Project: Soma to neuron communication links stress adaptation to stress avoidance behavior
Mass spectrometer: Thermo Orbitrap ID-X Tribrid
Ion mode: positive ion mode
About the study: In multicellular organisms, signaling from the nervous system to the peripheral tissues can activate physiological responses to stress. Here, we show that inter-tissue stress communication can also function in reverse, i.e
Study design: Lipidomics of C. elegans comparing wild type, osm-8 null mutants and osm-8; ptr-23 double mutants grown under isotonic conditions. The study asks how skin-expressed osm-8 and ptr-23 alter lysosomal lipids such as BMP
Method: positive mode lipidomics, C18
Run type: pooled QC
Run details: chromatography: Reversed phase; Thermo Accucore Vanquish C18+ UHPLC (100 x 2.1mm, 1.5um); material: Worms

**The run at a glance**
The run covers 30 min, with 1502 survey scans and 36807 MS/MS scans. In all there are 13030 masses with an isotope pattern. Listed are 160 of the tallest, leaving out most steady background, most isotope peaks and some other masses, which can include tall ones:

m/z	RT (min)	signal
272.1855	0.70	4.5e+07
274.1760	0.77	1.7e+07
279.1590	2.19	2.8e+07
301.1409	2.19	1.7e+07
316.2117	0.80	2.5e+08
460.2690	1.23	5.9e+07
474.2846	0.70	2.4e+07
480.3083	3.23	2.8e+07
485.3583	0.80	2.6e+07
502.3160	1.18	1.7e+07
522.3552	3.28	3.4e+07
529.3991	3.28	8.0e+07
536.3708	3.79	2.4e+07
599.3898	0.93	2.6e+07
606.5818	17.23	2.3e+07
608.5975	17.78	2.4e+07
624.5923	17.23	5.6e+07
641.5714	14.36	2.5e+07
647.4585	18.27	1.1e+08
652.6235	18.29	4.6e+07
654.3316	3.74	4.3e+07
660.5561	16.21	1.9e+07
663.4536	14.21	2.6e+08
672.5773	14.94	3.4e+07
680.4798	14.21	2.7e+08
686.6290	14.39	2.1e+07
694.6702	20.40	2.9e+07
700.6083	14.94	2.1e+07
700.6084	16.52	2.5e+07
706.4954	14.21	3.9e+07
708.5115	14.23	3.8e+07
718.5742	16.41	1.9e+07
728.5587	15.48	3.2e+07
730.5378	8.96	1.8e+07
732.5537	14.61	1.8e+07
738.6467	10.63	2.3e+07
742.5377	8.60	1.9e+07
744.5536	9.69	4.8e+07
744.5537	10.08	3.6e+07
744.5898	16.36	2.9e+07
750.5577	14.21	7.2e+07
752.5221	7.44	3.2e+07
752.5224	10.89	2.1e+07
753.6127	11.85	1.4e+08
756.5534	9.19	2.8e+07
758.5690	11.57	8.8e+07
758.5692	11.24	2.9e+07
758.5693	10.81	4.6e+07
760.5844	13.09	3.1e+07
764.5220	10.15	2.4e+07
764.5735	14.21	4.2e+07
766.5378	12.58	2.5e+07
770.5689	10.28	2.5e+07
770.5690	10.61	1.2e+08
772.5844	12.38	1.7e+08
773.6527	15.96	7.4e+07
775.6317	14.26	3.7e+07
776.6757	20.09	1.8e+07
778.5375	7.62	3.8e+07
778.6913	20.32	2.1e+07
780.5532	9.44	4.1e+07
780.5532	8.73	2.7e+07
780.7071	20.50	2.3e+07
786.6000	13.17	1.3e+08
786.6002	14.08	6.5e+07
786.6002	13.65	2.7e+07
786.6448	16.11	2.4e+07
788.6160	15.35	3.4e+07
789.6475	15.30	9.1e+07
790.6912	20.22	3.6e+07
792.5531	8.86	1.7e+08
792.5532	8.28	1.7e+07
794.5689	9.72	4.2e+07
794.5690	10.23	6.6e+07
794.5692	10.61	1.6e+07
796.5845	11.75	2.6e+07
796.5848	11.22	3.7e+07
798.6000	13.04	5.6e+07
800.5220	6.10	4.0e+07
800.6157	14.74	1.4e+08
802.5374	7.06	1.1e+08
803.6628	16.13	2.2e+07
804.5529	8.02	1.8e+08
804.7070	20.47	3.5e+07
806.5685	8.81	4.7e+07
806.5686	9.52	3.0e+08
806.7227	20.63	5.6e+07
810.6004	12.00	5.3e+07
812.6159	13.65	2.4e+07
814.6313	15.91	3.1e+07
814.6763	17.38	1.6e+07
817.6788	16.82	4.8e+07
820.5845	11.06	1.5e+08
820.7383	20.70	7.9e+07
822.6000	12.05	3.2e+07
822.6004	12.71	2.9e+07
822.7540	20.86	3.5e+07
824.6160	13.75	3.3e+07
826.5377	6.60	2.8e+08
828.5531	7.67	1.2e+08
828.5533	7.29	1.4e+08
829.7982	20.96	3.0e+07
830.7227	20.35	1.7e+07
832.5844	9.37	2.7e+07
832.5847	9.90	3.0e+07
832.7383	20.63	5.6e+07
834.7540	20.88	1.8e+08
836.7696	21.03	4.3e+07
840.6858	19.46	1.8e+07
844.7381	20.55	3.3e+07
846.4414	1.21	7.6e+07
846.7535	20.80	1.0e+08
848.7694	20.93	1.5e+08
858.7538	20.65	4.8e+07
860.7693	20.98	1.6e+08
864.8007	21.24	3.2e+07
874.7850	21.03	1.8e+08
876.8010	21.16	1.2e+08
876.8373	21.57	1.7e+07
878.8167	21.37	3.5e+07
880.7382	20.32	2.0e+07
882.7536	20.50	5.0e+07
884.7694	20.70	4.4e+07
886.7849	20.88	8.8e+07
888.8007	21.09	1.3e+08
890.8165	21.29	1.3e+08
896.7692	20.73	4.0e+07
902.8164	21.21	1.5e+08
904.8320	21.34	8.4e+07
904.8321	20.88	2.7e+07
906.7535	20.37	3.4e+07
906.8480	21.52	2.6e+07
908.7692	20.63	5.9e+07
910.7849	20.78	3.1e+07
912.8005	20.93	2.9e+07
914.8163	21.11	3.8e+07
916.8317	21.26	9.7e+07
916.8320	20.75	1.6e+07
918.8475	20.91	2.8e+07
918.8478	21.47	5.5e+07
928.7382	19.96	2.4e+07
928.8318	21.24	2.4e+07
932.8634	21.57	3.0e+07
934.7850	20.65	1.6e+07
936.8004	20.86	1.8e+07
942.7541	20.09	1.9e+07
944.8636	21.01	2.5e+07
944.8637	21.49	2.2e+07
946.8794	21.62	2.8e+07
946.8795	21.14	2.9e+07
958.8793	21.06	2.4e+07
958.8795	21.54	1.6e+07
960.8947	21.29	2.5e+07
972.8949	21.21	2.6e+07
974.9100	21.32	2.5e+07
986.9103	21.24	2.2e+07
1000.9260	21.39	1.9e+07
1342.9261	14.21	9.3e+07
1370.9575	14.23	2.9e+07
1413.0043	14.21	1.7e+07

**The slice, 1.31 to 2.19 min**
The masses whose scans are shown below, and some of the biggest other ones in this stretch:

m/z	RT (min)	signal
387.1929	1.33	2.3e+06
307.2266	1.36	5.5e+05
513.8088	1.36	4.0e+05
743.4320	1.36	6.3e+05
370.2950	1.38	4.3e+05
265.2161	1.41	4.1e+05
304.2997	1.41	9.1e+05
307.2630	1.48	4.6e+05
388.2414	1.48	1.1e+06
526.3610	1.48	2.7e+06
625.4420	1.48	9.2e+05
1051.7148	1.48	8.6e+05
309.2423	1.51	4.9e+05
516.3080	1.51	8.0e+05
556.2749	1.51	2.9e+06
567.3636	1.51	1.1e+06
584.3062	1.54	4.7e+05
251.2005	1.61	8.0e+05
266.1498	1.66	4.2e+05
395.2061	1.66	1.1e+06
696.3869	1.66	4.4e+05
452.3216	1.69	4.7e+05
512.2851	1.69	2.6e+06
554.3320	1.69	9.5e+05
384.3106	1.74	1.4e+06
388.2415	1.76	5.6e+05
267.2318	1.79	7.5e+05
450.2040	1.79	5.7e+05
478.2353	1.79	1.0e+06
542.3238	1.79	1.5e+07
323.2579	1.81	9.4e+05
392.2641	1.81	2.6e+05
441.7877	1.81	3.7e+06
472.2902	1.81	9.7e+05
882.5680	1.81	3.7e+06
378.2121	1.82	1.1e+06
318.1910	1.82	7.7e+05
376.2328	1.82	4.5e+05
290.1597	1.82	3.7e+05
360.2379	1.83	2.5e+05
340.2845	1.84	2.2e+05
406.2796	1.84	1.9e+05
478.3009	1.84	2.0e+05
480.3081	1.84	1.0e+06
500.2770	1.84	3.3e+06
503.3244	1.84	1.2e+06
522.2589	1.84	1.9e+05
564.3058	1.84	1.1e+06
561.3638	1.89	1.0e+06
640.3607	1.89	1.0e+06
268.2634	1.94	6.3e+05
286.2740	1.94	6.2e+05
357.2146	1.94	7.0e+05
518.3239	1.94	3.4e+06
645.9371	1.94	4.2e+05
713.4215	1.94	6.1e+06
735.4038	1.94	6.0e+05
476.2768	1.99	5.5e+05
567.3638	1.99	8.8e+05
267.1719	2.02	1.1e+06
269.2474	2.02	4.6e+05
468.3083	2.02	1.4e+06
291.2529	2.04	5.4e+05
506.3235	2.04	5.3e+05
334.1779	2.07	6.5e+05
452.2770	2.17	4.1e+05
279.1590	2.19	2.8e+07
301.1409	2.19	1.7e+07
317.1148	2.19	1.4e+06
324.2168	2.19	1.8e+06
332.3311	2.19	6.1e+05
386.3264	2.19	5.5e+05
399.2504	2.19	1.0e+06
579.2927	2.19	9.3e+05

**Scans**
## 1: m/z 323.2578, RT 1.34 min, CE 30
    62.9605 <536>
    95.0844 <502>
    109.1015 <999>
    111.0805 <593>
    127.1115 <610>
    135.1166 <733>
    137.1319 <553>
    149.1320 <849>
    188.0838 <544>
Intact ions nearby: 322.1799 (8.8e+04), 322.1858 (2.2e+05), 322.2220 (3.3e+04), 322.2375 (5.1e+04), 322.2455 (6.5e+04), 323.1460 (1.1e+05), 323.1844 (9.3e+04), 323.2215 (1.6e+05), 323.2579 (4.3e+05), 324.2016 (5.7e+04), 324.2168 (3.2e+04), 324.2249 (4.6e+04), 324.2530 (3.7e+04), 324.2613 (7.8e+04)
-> Ion formula C20H35O3+; adduct and structure open. (p = 1.00).
Peak assignments: 95.0844 C7H11+; 109.1015 C8H13+; 111.0805 C7H11O+; 127.1115 C8H15O+; 135.1166 C10H15+; 137.1319 C10H17+; 149.1320 C11H17+

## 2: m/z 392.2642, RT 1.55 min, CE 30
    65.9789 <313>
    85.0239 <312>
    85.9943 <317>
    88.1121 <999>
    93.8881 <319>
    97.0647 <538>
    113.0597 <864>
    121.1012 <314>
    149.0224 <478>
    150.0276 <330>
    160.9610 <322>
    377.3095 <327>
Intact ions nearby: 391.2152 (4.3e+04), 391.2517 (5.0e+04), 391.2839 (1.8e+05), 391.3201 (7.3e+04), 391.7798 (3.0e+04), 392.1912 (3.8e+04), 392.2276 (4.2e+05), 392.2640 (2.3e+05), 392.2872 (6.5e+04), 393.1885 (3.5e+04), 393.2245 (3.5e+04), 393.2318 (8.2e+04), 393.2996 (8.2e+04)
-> Best ion formula, uncertain: C19H38NO7+. Another ion of the same compound would help confirm this. (p = 0.64) The spectrum may be mixed.
Peak assignments: 88.1121 C5H14N+; 97.0647 C6H9O+; 113.0597 C6H9O2+; 121.1012 C9H13+; 149.0224 C8H5O3+

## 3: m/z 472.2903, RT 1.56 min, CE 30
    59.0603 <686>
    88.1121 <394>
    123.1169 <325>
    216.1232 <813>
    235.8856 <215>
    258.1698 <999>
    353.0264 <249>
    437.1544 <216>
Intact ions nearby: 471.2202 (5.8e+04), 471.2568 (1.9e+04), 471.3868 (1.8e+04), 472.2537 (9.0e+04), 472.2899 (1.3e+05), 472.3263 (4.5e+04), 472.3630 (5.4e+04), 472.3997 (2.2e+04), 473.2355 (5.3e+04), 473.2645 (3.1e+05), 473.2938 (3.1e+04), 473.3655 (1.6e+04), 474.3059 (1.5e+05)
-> Small ions: 123.1169 C9H15+, 88.1121 C5H14N+, 59.0603 C2H7N2+. The spectrum may be mixed.

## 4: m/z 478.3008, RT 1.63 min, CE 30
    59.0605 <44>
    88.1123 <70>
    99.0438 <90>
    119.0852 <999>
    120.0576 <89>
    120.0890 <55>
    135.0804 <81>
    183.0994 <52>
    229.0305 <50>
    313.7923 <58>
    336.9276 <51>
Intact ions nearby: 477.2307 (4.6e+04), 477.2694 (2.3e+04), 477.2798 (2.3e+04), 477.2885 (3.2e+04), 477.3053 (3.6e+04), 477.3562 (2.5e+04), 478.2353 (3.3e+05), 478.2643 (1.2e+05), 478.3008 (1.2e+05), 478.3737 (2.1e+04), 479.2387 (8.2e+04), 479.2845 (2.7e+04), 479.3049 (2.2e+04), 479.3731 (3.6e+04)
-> Small ions: 135.0804 C9H11O+, 119.0852 C9H11+, 99.0438 C5H7O2+, 88.1123 C5H14N+. The spectrum may be mixed.

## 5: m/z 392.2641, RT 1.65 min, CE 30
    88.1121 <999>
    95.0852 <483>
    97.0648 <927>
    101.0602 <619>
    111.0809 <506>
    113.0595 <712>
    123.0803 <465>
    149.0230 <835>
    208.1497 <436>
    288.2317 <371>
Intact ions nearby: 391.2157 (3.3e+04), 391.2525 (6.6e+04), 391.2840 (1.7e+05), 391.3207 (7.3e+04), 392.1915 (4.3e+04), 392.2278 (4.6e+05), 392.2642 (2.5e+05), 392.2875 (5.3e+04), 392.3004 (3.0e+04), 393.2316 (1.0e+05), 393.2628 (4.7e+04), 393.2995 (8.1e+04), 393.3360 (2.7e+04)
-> Best ion formula, uncertain: C19H38NO7+. (p = 0.61) The spectrum may be mixed.
Peak assignments: 88.1121 C5H14N+; 95.0852 C7H11+; 97.0648 C6H9O+; 101.0602 C5H9O2+; 111.0809 C7H11O+; 113.0595 C6H9O2+; 123.0803 C8H11O+; 149.0230 C8H5O3+

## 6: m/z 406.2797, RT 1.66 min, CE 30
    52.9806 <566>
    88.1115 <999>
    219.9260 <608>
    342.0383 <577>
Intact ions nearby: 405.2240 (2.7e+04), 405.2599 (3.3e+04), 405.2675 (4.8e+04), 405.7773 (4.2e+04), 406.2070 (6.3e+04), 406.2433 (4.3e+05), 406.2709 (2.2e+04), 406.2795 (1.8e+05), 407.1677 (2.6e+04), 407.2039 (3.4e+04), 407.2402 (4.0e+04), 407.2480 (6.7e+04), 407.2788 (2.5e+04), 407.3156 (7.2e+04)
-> Best ion formula, uncertain: C20H40NO7+. A better scan would help confirm this. Some main peaks are unassigned, so the spectrum may be mixed. The spectrum may be mixed.

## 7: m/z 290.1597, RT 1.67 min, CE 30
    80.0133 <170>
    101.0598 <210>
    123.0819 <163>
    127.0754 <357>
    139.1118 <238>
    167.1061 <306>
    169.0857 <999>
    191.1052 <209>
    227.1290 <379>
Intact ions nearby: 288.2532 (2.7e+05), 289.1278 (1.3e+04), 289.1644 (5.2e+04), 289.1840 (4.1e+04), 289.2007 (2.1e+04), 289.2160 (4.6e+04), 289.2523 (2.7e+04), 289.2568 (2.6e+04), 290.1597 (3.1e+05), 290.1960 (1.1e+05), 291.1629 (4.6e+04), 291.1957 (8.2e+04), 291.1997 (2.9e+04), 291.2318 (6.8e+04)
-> C13H24NO6+; most likely C13H20O6 as [M+NH4]+. No structure assigned. (p = 0.89).
Candidates for C13H20O6 [M+NH4]+, with the chance of each: 6,8-dioxotridecanedioic acid, O=C(O)CCCCC(=O)CC(=O)CCCCC(=O)O 0.05; CCC1CC(=O)OC(C)CC(=O)OC(C)CC(=O)O1 0.03; CC(C)(CC(=O)CC(=O)CC(C)(C)C(=O)O)C(=O)O (in silico) 0.03; not listed 0.89
Peak assignments: 101.0598 C5H9O2+; 127.0754 C7H11O2+; 139.1118 C9H15O+; 167.1061 C10H15O2+; 169.0857 C9H13O3+

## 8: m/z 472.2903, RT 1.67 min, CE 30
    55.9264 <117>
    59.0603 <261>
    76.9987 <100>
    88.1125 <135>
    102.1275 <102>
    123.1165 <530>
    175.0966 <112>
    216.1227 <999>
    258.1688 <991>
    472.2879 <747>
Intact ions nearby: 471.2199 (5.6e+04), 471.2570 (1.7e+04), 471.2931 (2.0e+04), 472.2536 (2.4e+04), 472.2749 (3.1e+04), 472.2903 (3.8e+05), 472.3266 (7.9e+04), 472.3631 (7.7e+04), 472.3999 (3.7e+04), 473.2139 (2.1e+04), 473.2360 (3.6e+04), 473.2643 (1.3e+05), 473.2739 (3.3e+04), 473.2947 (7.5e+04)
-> Ranked ion formulas (unconfirmed): C24H42NO8+ 0.85. Assuming C24H42NO8+: assigned ions: 258.1688 C13H24NO4+, 216.1227 C10H18NO4+, 175.0966 C8H15O4+, 123.1165 C9H15+.

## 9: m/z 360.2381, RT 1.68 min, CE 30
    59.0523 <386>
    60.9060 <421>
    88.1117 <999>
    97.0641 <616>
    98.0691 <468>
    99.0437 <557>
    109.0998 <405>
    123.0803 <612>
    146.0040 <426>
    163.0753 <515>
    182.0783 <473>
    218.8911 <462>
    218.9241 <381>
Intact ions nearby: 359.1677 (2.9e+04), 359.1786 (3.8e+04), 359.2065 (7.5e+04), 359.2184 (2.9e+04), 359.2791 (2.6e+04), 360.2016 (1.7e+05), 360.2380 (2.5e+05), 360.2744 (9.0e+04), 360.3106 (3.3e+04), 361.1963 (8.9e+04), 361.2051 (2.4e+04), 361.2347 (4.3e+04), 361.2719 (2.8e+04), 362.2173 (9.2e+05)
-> Best ion formula, uncertain: C18H34NO6+. A better scan would help confirm this. (p = 0.83) The spectrum may be mixed.
Peak assignments: 88.1117 C5H14N+; 97.0641 C6H9O+; 99.0437 C5H7O2+; 123.0803 C8H11O+; 163.0753 C10H11O2+

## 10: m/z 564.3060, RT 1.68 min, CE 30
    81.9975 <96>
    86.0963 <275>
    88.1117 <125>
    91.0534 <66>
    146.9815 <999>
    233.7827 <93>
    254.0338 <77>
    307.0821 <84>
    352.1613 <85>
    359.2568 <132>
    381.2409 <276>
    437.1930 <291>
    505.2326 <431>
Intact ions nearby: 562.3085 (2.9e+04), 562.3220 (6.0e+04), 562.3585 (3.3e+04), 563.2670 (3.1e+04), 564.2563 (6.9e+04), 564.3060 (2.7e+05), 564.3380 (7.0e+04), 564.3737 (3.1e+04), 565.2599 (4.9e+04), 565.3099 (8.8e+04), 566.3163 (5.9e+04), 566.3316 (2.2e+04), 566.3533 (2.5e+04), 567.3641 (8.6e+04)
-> Tentatively the lipid LPC 20:5 (C28H48NO7P, [M+Na]+). (p = 0.56).
Peak assignments: 86.0963 C5H12N+; 88.1117 C5H14N+; 91.0534 C7H7+; 146.9815 C2H5NaO4P+; 359.2568 C23H35O3+; 381.2409 C25H33O3+; 437.1930 C20H33NNaO6P+•; 505.2326 C25H39NaO7P+

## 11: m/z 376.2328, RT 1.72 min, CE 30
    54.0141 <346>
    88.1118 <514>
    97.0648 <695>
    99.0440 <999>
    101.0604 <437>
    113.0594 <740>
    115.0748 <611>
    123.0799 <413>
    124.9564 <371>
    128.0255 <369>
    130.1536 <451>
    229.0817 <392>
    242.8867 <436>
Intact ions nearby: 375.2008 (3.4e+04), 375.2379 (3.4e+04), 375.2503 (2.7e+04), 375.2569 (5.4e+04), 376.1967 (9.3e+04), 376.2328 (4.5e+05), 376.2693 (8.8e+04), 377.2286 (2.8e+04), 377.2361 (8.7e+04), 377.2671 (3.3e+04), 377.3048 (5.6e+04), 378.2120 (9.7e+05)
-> Best ion formula, uncertain: C18H34NO7+. A better scan would help confirm this. (p = 0.86).
Peak assignments: 97.0648 C6H9O+; 99.0440 C5H7O2+; 101.0604 C5H9O2+; 113.0594 C6H9O2+; 115.0748 C6H11O2+; 123.0799 C8H11O+

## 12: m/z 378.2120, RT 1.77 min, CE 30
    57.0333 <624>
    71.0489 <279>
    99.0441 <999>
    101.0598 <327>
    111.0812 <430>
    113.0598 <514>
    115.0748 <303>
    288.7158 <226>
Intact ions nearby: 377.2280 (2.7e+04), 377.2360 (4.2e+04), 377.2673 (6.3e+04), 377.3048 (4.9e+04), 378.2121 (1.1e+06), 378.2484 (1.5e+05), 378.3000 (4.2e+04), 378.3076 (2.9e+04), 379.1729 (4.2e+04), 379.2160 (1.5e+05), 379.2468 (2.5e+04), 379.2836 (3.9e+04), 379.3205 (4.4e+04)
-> C17H32NO8+; most likely C17H28O8 as [M+NH4]+. No structure assigned. (p = 0.87).
Candidates for C17H28O8 [M+NH4]+, with the chance of each: C(OCC(COCC1CO1)(COCC1CO1)COCC1CO1)C1CO1 0.28; CCC(=O)OCC(COC(=O)CC)(COC(=O)CC)COC(=O)CC 0.05; not listed 0.67
Peak assignments: 57.0333 C3H5O+; 71.0489 C4H7O+; 99.0441 C5H7O2+; 101.0598 C5H9O2+; 111.0812 C7H11O+; 113.0598 C6H9O2+; 115.0748 C6H11O2+

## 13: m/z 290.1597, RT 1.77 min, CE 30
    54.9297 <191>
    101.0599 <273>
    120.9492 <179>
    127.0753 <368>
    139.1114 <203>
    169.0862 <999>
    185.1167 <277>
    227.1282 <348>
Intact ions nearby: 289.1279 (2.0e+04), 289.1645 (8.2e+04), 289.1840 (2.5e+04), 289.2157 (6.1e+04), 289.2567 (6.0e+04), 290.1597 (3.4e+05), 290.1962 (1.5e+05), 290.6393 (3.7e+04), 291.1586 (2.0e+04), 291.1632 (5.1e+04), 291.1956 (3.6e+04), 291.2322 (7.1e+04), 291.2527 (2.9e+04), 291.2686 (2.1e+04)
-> C13H24NO6+; most likely C13H20O6 as [M+NH4]+. No structure assigned. (p = 0.83).
Peak assignments: 101.0599 C5H9O2+; 127.0753 C7H11O2+; 139.1114 C9H15O+; 169.0862 C9H13O3+; 185.1167 C10H17O3+; 227.1282 C12H19O4+

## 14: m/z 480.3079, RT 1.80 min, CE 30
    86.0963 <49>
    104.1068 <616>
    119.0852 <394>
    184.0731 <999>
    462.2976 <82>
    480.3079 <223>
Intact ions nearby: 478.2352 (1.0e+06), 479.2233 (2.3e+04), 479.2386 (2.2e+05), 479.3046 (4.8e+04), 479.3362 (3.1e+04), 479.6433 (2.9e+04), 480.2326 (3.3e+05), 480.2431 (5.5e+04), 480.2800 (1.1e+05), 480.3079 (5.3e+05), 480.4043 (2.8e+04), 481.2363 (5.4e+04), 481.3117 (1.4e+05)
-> C23H47NO7P+; most likely C23H46NO7P as [M+H]+. No structure assigned. (p = 0.96) Class: Glycerophospholipids. The spectrum may be mixed.
Peak assignments: 86.0963 C5H12N+; 104.1068 C5H14NO+; 119.0852 C9H11+; 184.0731 C5H15NO4P+; 462.2976 C23H45NO6P+; 480.3079 precursor

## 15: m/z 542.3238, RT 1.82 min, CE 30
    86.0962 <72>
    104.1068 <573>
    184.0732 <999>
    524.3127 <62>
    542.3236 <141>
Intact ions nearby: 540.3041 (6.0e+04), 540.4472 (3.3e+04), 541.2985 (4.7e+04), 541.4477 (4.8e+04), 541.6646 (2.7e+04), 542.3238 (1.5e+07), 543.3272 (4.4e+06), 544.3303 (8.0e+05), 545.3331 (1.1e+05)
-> Appears at about the same time as scan 10, and together they fit one molecule, C28H48NO7P, as [M+Na]+ there and [M+H]+ here. [M+H]+ of LPC 20:5, C28H48NO7P (rule-based lipid annotation).
Peak assignments: 86.0962 C5H12N+; 104.1068 C5H14NO+; 184.0732 C5H15NO4P+; 524.3127 C28H47NO6P+; 542.3236 precursor

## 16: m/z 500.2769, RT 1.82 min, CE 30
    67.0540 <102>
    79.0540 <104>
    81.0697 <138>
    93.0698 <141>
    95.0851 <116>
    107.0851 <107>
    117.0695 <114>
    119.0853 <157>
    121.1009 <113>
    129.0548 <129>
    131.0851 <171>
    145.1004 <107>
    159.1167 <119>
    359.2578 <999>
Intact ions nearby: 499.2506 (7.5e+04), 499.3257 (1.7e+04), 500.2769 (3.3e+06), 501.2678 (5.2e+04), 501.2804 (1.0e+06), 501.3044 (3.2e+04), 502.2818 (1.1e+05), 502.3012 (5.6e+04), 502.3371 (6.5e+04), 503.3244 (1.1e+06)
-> Fragments are those of a lysophosphatidylethanolamine. Mass fits LPE 20:5, C25H42NO7P, as [M+H]+.
Peak assignments: 67.0540 C5H7+; 79.0540 C6H7+; 81.0697 C6H9+; 93.0698 C7H9+; 95.0851 C7H11+; 107.0851 C8H11+; 117.0695 C9H9+; 119.0853 C9H11+; 121.1009 C9H13+; 129.0548 C6H9O3+; 131.0851 C10H11+; 145.1004 C11H13+; 159.1167 C12H15+; 359.2578 C23H35O3+

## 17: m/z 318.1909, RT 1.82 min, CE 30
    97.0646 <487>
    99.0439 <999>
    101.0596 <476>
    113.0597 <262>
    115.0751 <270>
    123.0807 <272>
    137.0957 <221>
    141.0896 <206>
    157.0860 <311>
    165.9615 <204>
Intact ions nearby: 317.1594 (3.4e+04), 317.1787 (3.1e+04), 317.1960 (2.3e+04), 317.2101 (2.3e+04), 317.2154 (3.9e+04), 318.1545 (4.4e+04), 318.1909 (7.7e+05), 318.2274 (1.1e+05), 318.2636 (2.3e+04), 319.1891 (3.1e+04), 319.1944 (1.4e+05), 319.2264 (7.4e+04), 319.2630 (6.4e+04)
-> C15H28NO6+; most likely C15H24O6 as [M+NH4]+. No structure assigned. (p = 0.87).
Peak assignments: 97.0646 C6H9O+; 99.0439 C5H7O2+; 101.0596 C5H9O2+; 113.0597 C6H9O2+; 115.0751 C6H11O2+; 123.0807 C8H11O+; 137.0957 C9H13O+; 157.0860 C8H13O3+

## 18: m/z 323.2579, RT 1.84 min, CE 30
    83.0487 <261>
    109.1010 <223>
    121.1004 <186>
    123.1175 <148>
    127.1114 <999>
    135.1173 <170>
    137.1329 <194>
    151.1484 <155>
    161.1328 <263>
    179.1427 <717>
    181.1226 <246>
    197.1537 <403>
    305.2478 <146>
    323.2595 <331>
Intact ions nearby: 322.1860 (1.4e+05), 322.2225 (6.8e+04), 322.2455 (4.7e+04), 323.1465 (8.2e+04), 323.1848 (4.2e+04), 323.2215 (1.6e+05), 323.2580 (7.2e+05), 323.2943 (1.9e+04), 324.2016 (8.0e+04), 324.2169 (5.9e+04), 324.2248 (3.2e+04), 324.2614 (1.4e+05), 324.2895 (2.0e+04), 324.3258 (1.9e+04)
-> Ion formula C20H35O3+; adduct and structure open. (p = 1.00).
Peak assignments: 83.0487 C5H7O+; 109.1010 C8H13+; 121.1004 C9H13+; 123.1175 C9H15+; 127.1114 C8H15O+; 135.1173 C10H15+; 137.1329 C10H17+; 151.1484 C11H19+; 161.1328 C12H17+; 179.1427 C12H19O+; 181.1226 C11H17O2+; 197.1537 C12H21O2+; 305.2478 C20H33O2+; 323.2595 precursor

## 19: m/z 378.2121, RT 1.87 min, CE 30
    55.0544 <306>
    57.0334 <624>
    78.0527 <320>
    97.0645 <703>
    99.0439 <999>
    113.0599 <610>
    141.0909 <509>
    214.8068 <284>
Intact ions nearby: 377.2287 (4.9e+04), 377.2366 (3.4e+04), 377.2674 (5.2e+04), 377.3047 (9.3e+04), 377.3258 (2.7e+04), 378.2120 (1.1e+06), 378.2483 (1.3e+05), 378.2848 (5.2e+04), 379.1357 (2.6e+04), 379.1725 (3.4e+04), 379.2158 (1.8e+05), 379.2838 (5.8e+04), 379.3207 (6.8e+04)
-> Ion formula C17H32NO8+; adduct and structure open. (p = 0.98).
Peak assignments: 55.0544 C4H7+; 57.0334 C3H5O+; 97.0645 C6H9O+; 99.0439 C5H7O2+; 113.0599 C6H9O2+; 141.0909 C8H13O2+

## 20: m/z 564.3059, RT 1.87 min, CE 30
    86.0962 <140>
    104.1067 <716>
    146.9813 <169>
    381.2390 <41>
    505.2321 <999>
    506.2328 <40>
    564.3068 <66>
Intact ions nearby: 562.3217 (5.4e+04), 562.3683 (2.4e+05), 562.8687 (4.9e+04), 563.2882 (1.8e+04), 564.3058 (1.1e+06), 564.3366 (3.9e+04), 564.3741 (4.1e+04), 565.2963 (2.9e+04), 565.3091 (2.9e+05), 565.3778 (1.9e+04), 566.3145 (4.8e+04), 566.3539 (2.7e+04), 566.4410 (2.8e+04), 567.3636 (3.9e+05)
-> Appears at about the same time as scan 15, and the two masses fit one molecule, C28H48NO7P, as [M+H]+ there and [M+Na]+ here. Likely the lipid LPC 20:5 (C28H48NO7P, [M+Na]+). (p = 0.72).
Peak assignments: 86.0962 C5H12N+; 104.1067 C5H14NO+; 146.9813 C2H5NaO4P+; 505.2321 C25H39NaO7P+; 564.3068 precursor

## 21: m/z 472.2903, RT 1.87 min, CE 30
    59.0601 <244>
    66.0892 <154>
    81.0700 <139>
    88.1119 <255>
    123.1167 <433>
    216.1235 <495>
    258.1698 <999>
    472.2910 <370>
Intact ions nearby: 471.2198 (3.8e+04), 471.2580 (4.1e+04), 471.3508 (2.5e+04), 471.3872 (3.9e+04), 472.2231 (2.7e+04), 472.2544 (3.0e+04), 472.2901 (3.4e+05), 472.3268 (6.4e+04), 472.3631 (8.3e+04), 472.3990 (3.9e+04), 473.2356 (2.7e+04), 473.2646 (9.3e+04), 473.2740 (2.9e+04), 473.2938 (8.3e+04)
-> Small ions: 123.1167 C9H15+, 88.1119 C5H14N+, 81.0700 C6H9+, 59.0601 C2H7N2+.

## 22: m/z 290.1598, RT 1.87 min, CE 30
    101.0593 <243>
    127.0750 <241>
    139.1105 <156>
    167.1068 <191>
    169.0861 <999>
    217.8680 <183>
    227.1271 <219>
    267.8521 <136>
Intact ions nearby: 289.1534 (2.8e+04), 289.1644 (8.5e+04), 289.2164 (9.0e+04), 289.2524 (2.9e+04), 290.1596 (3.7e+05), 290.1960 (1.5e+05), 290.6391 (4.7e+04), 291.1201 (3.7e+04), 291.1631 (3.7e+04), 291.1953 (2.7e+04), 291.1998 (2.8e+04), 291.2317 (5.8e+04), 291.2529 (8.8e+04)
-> C13H24NO6+; most likely C13H20O6 as [M+NH4]+. No structure assigned. (p = 0.84).
Peak assignments: 101.0593 C5H9O2+; 127.0750 C7H11O2+; 139.1105 C9H15O+; 167.1068 C10H15O2+; 169.0861 C9H13O3+; 227.1271 C12H19O4+

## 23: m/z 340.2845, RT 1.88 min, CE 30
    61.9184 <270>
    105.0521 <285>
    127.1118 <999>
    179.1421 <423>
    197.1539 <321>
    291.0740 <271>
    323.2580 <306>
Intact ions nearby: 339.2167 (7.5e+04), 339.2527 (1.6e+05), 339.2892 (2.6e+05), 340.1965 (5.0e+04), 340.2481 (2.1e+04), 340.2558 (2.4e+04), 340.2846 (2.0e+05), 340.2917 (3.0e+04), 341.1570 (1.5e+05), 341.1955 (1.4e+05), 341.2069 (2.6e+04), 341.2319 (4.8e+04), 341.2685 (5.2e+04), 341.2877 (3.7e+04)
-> Ion formula C20H38NO3+; adduct and structure open. (p = 0.99).
Peak assignments: 127.1118 C8H15O+; 179.1421 C12H19O+; 197.1539 C12H21O2+; 323.2580 C20H35O3+

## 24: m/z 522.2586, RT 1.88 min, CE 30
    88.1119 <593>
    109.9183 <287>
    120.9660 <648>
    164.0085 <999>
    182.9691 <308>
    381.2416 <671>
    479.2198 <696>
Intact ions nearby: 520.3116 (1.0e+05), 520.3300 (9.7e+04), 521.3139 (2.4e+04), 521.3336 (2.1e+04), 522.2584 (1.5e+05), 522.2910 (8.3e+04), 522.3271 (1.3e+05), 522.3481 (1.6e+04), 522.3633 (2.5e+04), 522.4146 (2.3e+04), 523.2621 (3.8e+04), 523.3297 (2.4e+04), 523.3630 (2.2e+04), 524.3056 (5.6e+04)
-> Appears at about the same time as scan 16, and the two masses fit one molecule, C25H42NO7P, as [M+H]+ there and [M+Na]+ here. That would make the ion C25H42NNaO7P+.
Peak assignments: 88.1119 C5H14N+; 164.0085 C2H8NNaO4P+; 182.9691 C3H4O7P+; 381.2416 C21H36NO3P+•

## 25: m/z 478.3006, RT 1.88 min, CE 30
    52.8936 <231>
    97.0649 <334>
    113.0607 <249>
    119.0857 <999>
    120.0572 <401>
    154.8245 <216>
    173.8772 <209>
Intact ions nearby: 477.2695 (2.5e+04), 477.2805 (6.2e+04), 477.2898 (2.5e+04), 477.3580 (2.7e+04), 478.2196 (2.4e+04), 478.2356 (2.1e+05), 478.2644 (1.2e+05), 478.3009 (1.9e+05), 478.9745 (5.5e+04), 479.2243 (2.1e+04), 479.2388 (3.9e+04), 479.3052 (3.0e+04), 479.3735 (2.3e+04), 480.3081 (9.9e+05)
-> Small ions: 119.0857 C9H11+, 97.0649 C6H9O+. Ranked ion formulas (unconfirmed): C23H44NO9+ 0.40. The spectrum may be mixed.

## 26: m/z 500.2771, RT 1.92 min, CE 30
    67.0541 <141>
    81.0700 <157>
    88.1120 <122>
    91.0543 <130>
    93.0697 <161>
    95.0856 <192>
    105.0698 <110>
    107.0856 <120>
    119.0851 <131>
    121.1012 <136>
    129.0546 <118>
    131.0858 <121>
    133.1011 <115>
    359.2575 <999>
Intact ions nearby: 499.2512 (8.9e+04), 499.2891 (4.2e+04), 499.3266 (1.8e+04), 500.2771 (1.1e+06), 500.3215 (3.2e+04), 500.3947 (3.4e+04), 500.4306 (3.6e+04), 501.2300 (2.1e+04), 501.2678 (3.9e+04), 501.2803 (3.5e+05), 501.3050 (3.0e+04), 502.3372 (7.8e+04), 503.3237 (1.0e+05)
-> Lipid: LPE 20:5 (C25H42NO7P, [M+H]+).
Peak assignments: 67.0541 C5H7+; 81.0700 C6H9+; 88.1120 C5H14N+; 91.0543 C7H7+; 93.0697 C7H9+; 95.0856 C7H11+; 105.0698 C8H9+; 107.0856 C8H11+; 119.0851 C9H11+; 121.1012 C9H13+; 129.0546 C6H9O3+; 131.0858 C10H11+; 133.1011 C10H13+; 359.2575 C23H35O3+

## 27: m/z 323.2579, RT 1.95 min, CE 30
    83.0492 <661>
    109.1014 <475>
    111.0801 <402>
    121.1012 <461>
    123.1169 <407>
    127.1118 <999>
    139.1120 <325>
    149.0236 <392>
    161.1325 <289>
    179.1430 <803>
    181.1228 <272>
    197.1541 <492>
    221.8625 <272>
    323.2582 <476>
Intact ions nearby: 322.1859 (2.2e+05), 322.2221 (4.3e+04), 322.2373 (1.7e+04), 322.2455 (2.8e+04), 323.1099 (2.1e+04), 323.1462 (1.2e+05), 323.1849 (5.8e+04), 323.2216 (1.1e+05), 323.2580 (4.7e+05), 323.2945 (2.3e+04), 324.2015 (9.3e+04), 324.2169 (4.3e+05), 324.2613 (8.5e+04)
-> Ion formula C20H35O3+; adduct and structure open. (p = 1.00).
Peak assignments: 83.0492 C5H7O+; 109.1014 C8H13+; 111.0801 C7H11O+; 121.1012 C9H13+; 123.1169 C9H15+; 127.1118 C8H15O+; 139.1120 C9H15O+; 161.1325 C12H17+; 179.1430 C12H19O+; 181.1228 C11H17O2+; 197.1541 C12H21O2+; 323.2582 precursor

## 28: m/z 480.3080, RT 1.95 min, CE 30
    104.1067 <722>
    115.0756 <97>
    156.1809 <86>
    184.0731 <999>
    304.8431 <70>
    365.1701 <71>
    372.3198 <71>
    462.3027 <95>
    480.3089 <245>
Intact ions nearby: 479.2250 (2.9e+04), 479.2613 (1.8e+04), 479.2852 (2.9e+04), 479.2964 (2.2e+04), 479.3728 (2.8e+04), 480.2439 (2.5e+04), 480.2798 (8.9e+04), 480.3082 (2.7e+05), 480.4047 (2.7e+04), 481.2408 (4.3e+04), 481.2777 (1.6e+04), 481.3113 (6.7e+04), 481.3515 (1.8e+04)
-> Lipid: LPC 15:1 (C23H46NO7P, [M+H]+).
Peak assignments: 104.1067 C5H14NO+; 115.0756 C6H11O2+; 184.0731 C5H15NO4P+; 480.3089 precursor

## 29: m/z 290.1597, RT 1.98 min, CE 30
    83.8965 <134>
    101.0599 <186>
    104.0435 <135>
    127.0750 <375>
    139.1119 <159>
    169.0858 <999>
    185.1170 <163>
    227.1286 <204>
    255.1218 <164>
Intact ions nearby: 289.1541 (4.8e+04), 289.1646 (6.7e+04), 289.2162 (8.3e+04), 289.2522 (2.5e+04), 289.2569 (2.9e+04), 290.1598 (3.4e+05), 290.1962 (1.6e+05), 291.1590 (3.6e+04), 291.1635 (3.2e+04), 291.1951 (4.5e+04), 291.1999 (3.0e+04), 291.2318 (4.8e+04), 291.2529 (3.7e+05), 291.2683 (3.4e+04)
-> C13H24NO6+; most likely C13H20O6 as [M+NH4]+. No structure assigned. (p = 0.83).
Peak assignments: 101.0599 C5H9O2+; 127.0750 C7H11O2+; 139.1119 C9H15O+; 169.0858 C9H13O3+; 185.1170 C10H17O3+; 255.1218 C13H19O5+

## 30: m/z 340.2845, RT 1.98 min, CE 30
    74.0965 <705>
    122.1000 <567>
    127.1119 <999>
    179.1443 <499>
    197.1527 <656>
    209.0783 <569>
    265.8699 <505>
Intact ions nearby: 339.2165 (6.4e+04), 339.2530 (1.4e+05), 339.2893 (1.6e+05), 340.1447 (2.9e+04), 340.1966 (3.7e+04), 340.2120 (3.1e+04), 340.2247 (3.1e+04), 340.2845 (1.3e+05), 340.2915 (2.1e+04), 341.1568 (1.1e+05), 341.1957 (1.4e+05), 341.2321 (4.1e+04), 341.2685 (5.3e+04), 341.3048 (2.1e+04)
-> Ion formula C20H38NO3+; adduct and structure open. (p = 0.99).
Peak assignments: 74.0965 C4H12N+; 127.1119 C8H15O+; 197.1527 C12H21O2+

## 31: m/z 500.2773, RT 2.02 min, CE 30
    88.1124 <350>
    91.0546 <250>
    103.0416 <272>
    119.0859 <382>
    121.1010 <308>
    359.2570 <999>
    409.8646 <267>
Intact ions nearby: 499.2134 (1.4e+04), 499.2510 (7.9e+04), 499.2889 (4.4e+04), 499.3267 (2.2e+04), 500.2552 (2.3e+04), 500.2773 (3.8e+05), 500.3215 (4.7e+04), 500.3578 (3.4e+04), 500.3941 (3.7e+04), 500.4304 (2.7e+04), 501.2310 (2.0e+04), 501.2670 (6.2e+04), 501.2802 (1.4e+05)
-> [M+H]+ of LPE 20:5, C25H42NO7P (rule-based lipid annotation).
Peak assignments: 88.1124 C5H14N+; 91.0546 C7H7+; 103.0416 C7H5N+•; 119.0859 C9H11+; 121.1010 C9H13+; 359.2570 C23H35O3+

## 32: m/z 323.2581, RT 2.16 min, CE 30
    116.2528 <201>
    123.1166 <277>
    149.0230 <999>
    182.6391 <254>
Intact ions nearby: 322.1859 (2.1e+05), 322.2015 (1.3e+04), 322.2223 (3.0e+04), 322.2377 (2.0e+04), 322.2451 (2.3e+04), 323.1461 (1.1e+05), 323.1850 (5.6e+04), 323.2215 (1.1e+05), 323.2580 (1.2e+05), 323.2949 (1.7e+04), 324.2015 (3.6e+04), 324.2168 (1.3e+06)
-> Best ion formula, uncertain: C20H35O3+. The spectrum may be mixed.

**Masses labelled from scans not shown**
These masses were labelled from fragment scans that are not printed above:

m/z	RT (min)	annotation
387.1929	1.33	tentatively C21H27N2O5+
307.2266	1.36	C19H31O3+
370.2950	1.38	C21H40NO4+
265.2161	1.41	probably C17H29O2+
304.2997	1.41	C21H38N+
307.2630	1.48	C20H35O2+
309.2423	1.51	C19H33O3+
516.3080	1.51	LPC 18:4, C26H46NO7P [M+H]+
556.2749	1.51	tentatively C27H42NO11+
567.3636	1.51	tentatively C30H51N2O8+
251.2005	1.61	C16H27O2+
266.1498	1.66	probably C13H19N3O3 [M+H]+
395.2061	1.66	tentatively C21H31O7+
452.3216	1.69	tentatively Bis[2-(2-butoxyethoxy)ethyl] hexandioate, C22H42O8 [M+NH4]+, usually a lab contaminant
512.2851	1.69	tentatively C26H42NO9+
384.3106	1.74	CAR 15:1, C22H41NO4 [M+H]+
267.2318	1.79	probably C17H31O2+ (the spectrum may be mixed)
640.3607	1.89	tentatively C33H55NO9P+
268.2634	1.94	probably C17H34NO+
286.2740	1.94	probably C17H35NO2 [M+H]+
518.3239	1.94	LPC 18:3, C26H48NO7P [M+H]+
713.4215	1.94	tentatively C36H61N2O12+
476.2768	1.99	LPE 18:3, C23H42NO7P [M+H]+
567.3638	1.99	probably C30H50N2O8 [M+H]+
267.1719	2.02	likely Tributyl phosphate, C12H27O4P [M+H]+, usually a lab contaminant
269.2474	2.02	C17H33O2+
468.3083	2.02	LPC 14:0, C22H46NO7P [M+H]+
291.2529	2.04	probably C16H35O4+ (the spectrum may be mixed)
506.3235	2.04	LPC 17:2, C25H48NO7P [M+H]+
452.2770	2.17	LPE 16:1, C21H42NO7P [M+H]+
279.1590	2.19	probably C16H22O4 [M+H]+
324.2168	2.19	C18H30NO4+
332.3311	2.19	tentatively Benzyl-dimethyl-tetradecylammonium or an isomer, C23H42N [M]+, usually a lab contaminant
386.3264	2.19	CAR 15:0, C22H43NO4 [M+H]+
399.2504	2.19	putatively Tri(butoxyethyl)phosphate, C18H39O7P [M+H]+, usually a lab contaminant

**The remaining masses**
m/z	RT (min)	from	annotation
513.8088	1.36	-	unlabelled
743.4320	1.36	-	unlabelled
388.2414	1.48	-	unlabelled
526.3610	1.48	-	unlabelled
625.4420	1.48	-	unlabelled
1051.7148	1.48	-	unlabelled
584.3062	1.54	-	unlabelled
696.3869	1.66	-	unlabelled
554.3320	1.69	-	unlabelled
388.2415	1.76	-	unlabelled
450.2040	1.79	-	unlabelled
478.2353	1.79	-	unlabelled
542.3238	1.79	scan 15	LPC 20:5, C28H48NO7P [M+H]+
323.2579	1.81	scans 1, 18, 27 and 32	C20H35O3+
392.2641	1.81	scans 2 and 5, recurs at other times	tentatively C19H38NO7+ (the spectrum may be mixed) (perhaps background, or a peak's tail)
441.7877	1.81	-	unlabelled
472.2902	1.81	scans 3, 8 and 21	unlabelled
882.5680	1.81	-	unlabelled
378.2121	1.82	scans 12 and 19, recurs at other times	probably C17H28O8 [M+NH4]+ (perhaps background, or a peak's tail)
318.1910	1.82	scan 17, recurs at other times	probably C15H24O6 [M+NH4]+ (perhaps background, or a peak's tail)
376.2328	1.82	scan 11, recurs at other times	tentatively C18H34NO7+ (perhaps background, or a peak's tail)
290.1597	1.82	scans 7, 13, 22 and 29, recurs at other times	probably C13H20O6 [M+NH4]+ (perhaps background, or a peak's tail)
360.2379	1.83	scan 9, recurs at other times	tentatively C18H34NO6+ (the spectrum may be mixed) (perhaps background, or a peak's tail)
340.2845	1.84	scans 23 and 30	C20H38NO3+
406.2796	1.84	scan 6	tentatively C20H40NO7+ (the spectrum may be mixed)
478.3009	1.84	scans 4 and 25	unlabelled
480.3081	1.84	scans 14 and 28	LPC 15:1, C23H46NO7P [M+H]+
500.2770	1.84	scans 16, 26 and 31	LPE 20:5, C25H42NO7P [M+H]+
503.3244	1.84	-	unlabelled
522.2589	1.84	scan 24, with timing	probably [M+Na]+ of the molecule that gives 500.2770 (LPE 20:5)
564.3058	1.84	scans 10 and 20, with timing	probably [M+Na]+ of the molecule that gives 542.3238 (LPC 20:5)
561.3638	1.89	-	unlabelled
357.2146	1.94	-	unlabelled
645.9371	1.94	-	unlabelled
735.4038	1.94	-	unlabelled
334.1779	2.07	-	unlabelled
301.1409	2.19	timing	probably [M+Na]+ of the molecule that gives 279.1590 (C16H22O4)
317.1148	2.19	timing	probably [M+K]+ of the molecule that gives 279.1590 (C16H22O4)
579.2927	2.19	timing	probably [2M+Na]+ of the molecule that gives 279.1590 (C16H22O4)

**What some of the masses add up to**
- At 1.79 min, 2 masses probably come from one molecule, LPC 20:5 (C28H48NO7P): 542.3238 [M+H]+ and 564.3058 [M+Na]+.
- At 1.84 min, 2 masses probably come from one molecule, LPE 20:5 (C25H42NO7P): 500.2770 [M+H]+ and 522.2589 [M+Na]+.
- At 2.19 min, 4 masses probably come from one molecule, C16H22O4: 279.1590 [M+H]+, 301.1409 [M+Na]+, 317.1148 [M+K]+ and 579.2927 [2M+Na]+.